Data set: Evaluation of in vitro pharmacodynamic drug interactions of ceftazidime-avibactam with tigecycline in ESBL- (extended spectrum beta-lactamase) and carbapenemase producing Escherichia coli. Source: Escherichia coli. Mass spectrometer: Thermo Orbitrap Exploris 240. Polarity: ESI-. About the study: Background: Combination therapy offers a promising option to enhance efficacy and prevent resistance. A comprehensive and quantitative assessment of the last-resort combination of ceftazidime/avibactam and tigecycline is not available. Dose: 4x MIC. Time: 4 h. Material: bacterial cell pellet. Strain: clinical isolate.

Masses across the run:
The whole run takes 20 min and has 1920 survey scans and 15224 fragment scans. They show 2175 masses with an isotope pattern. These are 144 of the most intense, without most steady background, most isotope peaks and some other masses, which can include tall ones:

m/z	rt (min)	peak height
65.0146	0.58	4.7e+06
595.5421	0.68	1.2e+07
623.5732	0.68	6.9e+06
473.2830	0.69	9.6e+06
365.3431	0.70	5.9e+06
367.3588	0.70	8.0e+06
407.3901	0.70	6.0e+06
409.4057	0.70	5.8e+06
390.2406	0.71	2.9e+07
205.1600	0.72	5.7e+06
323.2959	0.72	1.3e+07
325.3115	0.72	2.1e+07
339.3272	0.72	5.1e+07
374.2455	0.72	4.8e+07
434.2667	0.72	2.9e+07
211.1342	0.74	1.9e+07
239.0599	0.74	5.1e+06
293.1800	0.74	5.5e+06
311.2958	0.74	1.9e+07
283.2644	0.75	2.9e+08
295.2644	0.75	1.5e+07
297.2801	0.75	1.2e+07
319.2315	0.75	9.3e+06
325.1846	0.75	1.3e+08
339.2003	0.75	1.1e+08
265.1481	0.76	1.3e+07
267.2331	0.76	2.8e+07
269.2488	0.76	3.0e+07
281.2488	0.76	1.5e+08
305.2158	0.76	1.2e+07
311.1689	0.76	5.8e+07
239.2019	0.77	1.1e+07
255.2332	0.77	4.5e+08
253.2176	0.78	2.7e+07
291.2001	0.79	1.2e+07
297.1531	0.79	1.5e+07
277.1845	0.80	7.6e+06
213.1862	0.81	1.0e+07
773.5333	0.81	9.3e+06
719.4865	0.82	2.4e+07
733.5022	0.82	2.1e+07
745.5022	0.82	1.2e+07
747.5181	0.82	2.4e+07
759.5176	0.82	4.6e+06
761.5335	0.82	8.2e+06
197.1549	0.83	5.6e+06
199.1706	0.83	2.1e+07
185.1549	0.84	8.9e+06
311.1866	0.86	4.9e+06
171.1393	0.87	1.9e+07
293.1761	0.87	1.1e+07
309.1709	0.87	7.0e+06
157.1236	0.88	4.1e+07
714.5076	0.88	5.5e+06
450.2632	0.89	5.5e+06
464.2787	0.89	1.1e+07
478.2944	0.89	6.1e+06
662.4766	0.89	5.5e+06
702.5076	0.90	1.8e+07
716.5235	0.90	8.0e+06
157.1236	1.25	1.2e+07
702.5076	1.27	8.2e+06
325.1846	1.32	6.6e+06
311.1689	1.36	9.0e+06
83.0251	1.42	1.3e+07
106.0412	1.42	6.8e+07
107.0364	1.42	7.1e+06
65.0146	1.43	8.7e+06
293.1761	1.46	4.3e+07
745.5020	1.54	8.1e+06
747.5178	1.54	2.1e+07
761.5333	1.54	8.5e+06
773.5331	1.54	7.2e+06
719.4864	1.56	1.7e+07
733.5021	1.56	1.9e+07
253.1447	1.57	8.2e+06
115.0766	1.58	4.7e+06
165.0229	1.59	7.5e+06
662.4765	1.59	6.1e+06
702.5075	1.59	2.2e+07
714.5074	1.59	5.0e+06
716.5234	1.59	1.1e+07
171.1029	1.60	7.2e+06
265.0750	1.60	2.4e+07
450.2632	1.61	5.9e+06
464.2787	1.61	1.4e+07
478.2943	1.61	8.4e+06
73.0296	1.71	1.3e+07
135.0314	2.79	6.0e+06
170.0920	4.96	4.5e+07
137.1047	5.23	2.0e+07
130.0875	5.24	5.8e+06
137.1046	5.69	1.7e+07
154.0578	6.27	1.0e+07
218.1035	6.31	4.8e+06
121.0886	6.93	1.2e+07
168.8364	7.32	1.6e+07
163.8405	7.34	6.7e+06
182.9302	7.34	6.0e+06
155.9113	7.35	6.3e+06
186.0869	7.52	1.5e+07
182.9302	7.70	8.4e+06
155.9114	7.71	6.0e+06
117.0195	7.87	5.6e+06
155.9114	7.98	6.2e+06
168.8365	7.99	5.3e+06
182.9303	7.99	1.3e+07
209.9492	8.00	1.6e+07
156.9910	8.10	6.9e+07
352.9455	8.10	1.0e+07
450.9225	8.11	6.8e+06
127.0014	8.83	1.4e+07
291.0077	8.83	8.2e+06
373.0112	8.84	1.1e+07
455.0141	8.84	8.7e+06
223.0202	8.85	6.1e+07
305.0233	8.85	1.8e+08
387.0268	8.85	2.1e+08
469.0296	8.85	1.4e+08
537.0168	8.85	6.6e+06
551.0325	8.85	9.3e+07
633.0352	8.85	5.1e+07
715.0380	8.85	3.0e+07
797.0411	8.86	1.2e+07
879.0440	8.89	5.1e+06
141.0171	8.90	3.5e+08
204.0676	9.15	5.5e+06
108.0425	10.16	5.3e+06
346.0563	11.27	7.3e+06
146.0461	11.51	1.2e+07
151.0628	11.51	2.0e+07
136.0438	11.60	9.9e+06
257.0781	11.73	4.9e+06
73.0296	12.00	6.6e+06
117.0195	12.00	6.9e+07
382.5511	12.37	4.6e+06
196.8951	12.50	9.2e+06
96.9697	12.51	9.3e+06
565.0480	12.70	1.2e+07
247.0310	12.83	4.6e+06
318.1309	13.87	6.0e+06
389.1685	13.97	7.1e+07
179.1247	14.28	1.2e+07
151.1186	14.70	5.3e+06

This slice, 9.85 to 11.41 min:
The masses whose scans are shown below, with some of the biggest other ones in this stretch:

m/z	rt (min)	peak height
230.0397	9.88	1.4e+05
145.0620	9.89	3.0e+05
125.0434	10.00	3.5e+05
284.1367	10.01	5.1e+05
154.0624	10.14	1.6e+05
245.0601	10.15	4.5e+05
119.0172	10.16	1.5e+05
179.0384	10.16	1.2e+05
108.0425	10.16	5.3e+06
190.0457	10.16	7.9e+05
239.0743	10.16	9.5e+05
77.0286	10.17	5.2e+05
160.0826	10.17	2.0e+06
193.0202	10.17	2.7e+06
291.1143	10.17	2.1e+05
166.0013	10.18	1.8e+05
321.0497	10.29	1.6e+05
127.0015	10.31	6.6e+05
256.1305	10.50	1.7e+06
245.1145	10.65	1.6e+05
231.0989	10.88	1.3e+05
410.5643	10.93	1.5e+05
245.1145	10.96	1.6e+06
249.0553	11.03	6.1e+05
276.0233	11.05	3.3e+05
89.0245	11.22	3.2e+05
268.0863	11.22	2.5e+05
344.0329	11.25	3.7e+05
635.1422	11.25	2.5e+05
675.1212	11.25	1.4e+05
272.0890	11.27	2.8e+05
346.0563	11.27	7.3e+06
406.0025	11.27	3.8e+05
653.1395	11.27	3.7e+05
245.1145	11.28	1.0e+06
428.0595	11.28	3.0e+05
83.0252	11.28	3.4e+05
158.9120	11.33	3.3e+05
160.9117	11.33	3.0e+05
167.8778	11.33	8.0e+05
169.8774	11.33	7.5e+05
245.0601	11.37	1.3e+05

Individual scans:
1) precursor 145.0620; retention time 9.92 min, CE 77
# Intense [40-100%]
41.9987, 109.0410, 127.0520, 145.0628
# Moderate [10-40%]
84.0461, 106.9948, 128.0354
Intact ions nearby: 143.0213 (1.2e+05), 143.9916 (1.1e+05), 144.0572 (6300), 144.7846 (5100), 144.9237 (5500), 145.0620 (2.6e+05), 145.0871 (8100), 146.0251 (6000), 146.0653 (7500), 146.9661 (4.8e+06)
Assigned product ions: 127.0520 C5H7N2O2-, 109.0410 C5H5N2O-, 41.9987 CNO-. [M-H]- of C5H10N2O3: Glutamine, NC(=O)CCC(N)C(=O)O. Confidence 0.91. Class: Carboxylic acids and derivatives.
Structure candidates for C5H10N2O3 [M-H]-, most likely first:
  0.91 Glutamine, NC(=O)CCC(N)C(=O)O
  0.09 not listed

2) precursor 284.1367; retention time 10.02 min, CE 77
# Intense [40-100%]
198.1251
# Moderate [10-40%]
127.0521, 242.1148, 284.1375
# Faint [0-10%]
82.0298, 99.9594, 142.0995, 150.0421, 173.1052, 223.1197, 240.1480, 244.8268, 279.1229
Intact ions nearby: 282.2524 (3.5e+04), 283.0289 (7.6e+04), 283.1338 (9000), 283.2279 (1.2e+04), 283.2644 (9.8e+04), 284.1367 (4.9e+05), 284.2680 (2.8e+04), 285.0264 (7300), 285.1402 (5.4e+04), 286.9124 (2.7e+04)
Assigned ions: 242.1148 C10H16N3O4-, 198.1251 C9H16N3O2-. Ion C11H18N5O4-, likely [M-H]- of C11H19N5O4; structure open. Confidence 0.97. Class: Carboxylic acids and derivatives.
Structure candidates for C11H19N5O4 [M-H]-, most likely first:
  0.49 NC(N)=NCCCC(NC(=O)C1CCC(=O)N1)C(=O)O
  0.16 cyclo(L-arginyl-glutamyl), N=C(N)NCCCC1NC(=O)C(CCC(=O)O)NC1=O
  0.35 not listed

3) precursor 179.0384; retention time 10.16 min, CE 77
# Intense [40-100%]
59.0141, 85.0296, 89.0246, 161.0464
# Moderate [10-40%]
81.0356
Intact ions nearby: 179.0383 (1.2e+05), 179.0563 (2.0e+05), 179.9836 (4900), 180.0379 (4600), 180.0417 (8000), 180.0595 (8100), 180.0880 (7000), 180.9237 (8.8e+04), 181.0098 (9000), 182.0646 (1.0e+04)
Ion C6H11O4S-, likely [M-H]- of C6H12O4S; structure open. A better scan would help confirm this. Confidence 0.76. The spectrum may be mixed.
Structure candidates for C6H12O4S [M-H]-, most likely first:
  0.07 6-(hydroxymethyl)-2-sulfanyloxane-3,4-diol, OCC1CC(O)C(O)C(S)O1
  0.03 CC(O)(C=S)C(O)C(O)CO
  0.90 not listed

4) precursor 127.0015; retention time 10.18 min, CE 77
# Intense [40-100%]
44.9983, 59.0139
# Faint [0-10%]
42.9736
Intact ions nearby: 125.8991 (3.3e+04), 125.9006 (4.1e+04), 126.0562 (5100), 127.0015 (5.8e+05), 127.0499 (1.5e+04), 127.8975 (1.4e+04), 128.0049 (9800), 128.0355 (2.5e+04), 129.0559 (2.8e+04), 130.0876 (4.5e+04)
Likely salt cluster ion: C3H4O4Na-. Confidence 0.97.

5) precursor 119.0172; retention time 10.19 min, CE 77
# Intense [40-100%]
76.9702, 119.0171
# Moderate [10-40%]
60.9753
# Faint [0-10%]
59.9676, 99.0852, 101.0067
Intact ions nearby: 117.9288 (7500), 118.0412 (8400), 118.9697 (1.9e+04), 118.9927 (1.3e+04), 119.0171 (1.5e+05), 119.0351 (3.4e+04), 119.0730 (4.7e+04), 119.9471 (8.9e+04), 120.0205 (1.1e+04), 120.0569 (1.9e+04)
Peaks explained: 76.9702 CHO2S-, 60.9753 CHOS-. Ion formula probably C4H7O2S-. Confidence 0.51. Class: Sulfonyls.

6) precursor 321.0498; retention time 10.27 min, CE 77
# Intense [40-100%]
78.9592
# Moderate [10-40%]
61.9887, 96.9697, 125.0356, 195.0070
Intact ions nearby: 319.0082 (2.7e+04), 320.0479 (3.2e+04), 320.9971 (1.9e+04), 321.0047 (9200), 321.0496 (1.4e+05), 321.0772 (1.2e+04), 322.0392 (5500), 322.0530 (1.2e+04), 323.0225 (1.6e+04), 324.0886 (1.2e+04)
Fragments: 195.0070 C5H8O6P-, 125.0356 C5H5N2O2-, 96.9697 H2O4P-, 78.9592 O3P-. The ion is C10H14N2O8P-. Confidence 1.00. Class: Pyrimidine nucleotides.

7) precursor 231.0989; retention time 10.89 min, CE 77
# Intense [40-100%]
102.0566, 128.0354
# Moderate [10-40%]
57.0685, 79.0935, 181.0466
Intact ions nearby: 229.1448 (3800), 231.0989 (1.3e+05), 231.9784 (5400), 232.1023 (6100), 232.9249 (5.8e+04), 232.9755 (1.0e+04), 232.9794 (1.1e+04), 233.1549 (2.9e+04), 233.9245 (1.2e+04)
Assigned ions: 128.0354 C5H6NO3-, 102.0566 C4H8NO2-. The ion is C9H15N2O5-. Confidence 0.91. Class: Carboxylic acids and derivatives.

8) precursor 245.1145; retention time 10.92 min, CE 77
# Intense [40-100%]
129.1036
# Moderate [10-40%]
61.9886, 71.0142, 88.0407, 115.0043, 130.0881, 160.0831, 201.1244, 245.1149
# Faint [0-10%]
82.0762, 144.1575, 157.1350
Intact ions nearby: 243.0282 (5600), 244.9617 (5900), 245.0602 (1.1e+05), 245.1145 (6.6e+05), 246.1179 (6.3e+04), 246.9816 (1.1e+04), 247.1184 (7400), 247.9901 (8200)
The ion is C10H17N2O5-. Confidence 1.00. Class: Carboxylic acids and derivatives.

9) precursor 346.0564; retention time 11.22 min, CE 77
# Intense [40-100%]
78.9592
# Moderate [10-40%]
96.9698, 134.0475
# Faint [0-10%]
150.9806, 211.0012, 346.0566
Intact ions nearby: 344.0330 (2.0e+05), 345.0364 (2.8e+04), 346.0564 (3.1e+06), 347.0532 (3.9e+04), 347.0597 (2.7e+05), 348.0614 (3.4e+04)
Marker ions: 134.0475 deprotonated adenine, 96.9698 dihydrogen phosphate, 78.9592 metaphosphate. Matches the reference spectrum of adenosine 5'-monophosphate. Formula C10H14N5O7P, ion [M-H]-, structure n1(C2OC(COP(=O)(O)O)C(O)C2O)cnc2c(N)ncnc21. The isomer 3'-AMP (Nc1ncnc2c1ncn2C1OC(CO)C(OP(=O)(O)O)C1O) fits about as well. (Nucleosides, nucleotides, and analogues / Purine nucleotides)

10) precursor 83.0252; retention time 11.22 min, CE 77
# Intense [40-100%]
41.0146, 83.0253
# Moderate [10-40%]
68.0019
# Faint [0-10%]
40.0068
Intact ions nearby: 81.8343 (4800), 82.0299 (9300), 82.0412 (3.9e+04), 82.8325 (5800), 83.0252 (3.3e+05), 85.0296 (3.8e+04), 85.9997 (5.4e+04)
Ion C3H3N2O-, likely [M-H]- of C3H4N2O; structure open. Confidence 0.99.
Structure candidates for C3H4N2O [M-H]-, most likely first:
  0.43 N-cyanoacetamide, CC(=O)NC#N
  0.57 not listed

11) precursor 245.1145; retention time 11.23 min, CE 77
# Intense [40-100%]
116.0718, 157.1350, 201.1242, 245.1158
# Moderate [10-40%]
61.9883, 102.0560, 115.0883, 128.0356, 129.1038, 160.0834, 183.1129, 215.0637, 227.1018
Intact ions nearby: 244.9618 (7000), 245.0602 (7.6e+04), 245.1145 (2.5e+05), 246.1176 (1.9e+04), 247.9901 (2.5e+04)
Assigned product ions: 201.1242 C9H17N2O3-, 157.1350 C8H17N2O-, 116.0718 C5H10NO2-. [M-H]- of C10H18N2O5. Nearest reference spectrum Val-Glu, CC(C)C(N)C(=O)NC(CCC(=O)O)C(=O)O; the fit is partial, so an isomer is as likely. Class: Organic acids and derivatives > Carboxylic acids and derivatives.

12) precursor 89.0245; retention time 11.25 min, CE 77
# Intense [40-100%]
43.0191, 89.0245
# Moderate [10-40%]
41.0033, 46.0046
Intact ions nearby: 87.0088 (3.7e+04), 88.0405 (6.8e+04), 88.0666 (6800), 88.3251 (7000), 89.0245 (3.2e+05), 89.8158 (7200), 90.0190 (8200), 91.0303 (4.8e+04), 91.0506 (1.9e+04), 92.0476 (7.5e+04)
The ion is C3H5O3-. Confidence 1.00.

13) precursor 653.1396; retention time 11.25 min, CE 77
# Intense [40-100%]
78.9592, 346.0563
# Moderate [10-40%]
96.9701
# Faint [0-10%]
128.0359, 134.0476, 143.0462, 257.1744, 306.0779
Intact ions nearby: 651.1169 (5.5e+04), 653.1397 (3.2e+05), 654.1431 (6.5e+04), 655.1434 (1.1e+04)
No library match. No confident formula.

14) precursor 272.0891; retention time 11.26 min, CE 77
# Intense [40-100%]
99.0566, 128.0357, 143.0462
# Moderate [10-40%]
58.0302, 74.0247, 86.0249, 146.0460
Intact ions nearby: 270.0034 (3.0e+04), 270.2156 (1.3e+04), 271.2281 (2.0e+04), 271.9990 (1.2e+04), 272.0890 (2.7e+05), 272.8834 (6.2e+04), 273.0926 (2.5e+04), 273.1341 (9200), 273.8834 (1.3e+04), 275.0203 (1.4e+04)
The ion is C10H14N3O6-. Confidence 1.00. Class: Carboxylic acids and derivatives.

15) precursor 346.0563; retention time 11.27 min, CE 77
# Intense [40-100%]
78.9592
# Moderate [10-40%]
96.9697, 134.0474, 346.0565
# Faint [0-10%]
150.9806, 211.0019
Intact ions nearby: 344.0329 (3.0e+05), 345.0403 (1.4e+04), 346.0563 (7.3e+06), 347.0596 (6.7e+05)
Fragments: 150.9806 C3H4O5P-, 134.0474 C5H4N5-, 96.9697 H2O4P-, 78.9592 O3P-. Level 2: adenosine 5'-monophosphate | C10H14N5O7P | [M-H]- | Nc1ncnc2c1ncn2C1OC(COP(=O)(O)O)C(O)C1O The isomer 3'-AMP (Nc1ncnc2c1ncn2C1OC(CO)C(OP(=O)(O)O)C1O) fits about as well. Belongs to Nucleosides, nucleotides, and analogues / Purine nucleotides.

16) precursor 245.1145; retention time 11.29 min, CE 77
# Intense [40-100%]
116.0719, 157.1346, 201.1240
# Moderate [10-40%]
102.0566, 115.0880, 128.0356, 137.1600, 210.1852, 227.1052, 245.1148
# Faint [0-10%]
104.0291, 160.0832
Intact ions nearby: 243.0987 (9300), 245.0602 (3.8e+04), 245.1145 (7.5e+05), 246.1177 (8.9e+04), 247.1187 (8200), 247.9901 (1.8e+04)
Val-Glu, C10H18N2O5, [M-H]-, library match (level 2). SMILES OC(=O)C(CCC(=O)O)NC(=O)C(N)C(C)C Isomers are not excluded. Compound class: Organic acids and derivatives > Carboxylic acids and derivatives.

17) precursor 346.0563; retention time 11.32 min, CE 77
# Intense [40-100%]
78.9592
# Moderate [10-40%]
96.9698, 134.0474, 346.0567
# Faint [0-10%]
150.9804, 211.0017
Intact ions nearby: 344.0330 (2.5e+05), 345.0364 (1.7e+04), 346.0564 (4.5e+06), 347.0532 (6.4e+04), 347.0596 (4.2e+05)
Neutral formula C10H14N5O7P ([M-H]-); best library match adenosine 5'-monophosphate, SMILES C1(COP(=O)(O)O)OC(n2cnc3c(N)ncnc32)C(O)C1O. Ambiguous: 3'-AMP (Nc1ncnc2c1ncn2C1OC(CO)C(OP(=O)(O)O)C1O) fits too. Class: Nucleosides, nucleotides, and analogues / Purine nucleotides.

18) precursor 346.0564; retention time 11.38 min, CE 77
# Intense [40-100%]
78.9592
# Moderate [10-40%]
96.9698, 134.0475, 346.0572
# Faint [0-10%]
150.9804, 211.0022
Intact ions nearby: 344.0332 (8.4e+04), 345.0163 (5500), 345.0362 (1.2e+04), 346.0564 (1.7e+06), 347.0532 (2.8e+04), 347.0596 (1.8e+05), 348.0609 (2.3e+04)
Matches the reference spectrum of adenosine 5'-monophosphate. Formula C10H14N5O7P, ion [M-H]-, structure Nc1ncnc2c1ncn2C1OC(COP(=O)(O)O)C(O)C1O. Ambiguous: 3'-AMP (Nc1ncnc2c1ncn2C1OC(CO)C(OP(=O)(O)O)C1O) fits too. Class: Nucleosides, nucleotides, and analogues / Purine nucleotides.

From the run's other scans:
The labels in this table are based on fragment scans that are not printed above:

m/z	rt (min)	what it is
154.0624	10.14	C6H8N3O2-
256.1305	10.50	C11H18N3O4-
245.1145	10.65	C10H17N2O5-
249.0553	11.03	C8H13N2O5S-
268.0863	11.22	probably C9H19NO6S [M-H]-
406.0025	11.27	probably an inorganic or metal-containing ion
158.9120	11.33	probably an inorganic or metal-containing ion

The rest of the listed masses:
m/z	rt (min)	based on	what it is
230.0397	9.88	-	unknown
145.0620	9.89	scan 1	Glutamine, C5H10N2O3 [M-H]-
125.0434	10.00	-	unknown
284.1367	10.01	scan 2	probably C11H19N5O4 [M-H]-
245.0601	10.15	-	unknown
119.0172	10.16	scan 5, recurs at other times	tentatively C4H7O2S- (perhaps background, or a peak's tail)
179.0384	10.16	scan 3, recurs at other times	probably C6H12O4S [M-H]- (the spectrum may be mixed) (perhaps background, or a peak's tail)
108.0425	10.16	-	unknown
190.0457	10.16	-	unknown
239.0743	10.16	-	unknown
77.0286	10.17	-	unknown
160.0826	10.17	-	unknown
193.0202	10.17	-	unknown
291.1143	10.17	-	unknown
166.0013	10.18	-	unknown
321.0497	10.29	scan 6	C10H14N2O8P-
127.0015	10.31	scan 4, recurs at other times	probably a salt cluster ion (perhaps background, or a peak's tail)
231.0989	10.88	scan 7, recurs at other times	C9H15N2O5- (perhaps background, or a peak's tail)
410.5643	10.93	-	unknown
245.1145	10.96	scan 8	C10H17N2O5-
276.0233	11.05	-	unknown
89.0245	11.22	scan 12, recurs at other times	C3H5O3- (perhaps background, or a peak's tail)
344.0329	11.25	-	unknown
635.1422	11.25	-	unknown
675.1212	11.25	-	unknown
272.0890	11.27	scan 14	C10H14N3O6-
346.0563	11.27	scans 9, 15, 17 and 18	putatively adenosine 5'-monophosphate or an isomer, C10H14N5O7P [M-H]-
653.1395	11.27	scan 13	unknown
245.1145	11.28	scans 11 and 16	putatively Val-Glu, C10H18N2O5 [M-H]-
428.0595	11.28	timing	probably [M-H+CH3COONa]- of the molecule that gives 346.0563 (putatively adenosine 5'-monophosphate or an isomer)
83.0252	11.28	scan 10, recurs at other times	probably C3H4N2O [M-H]- (perhaps background, or a peak's tail)
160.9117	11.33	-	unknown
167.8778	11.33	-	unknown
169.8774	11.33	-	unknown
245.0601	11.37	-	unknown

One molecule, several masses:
- At 11.27 min, 2 masses probably come from one molecule, putatively adenosine 5'-monophosphate or an isomer (C10H14N5O7P): 346.0563 [M-H]- and 428.0595 [M-H+CH3COONa]-.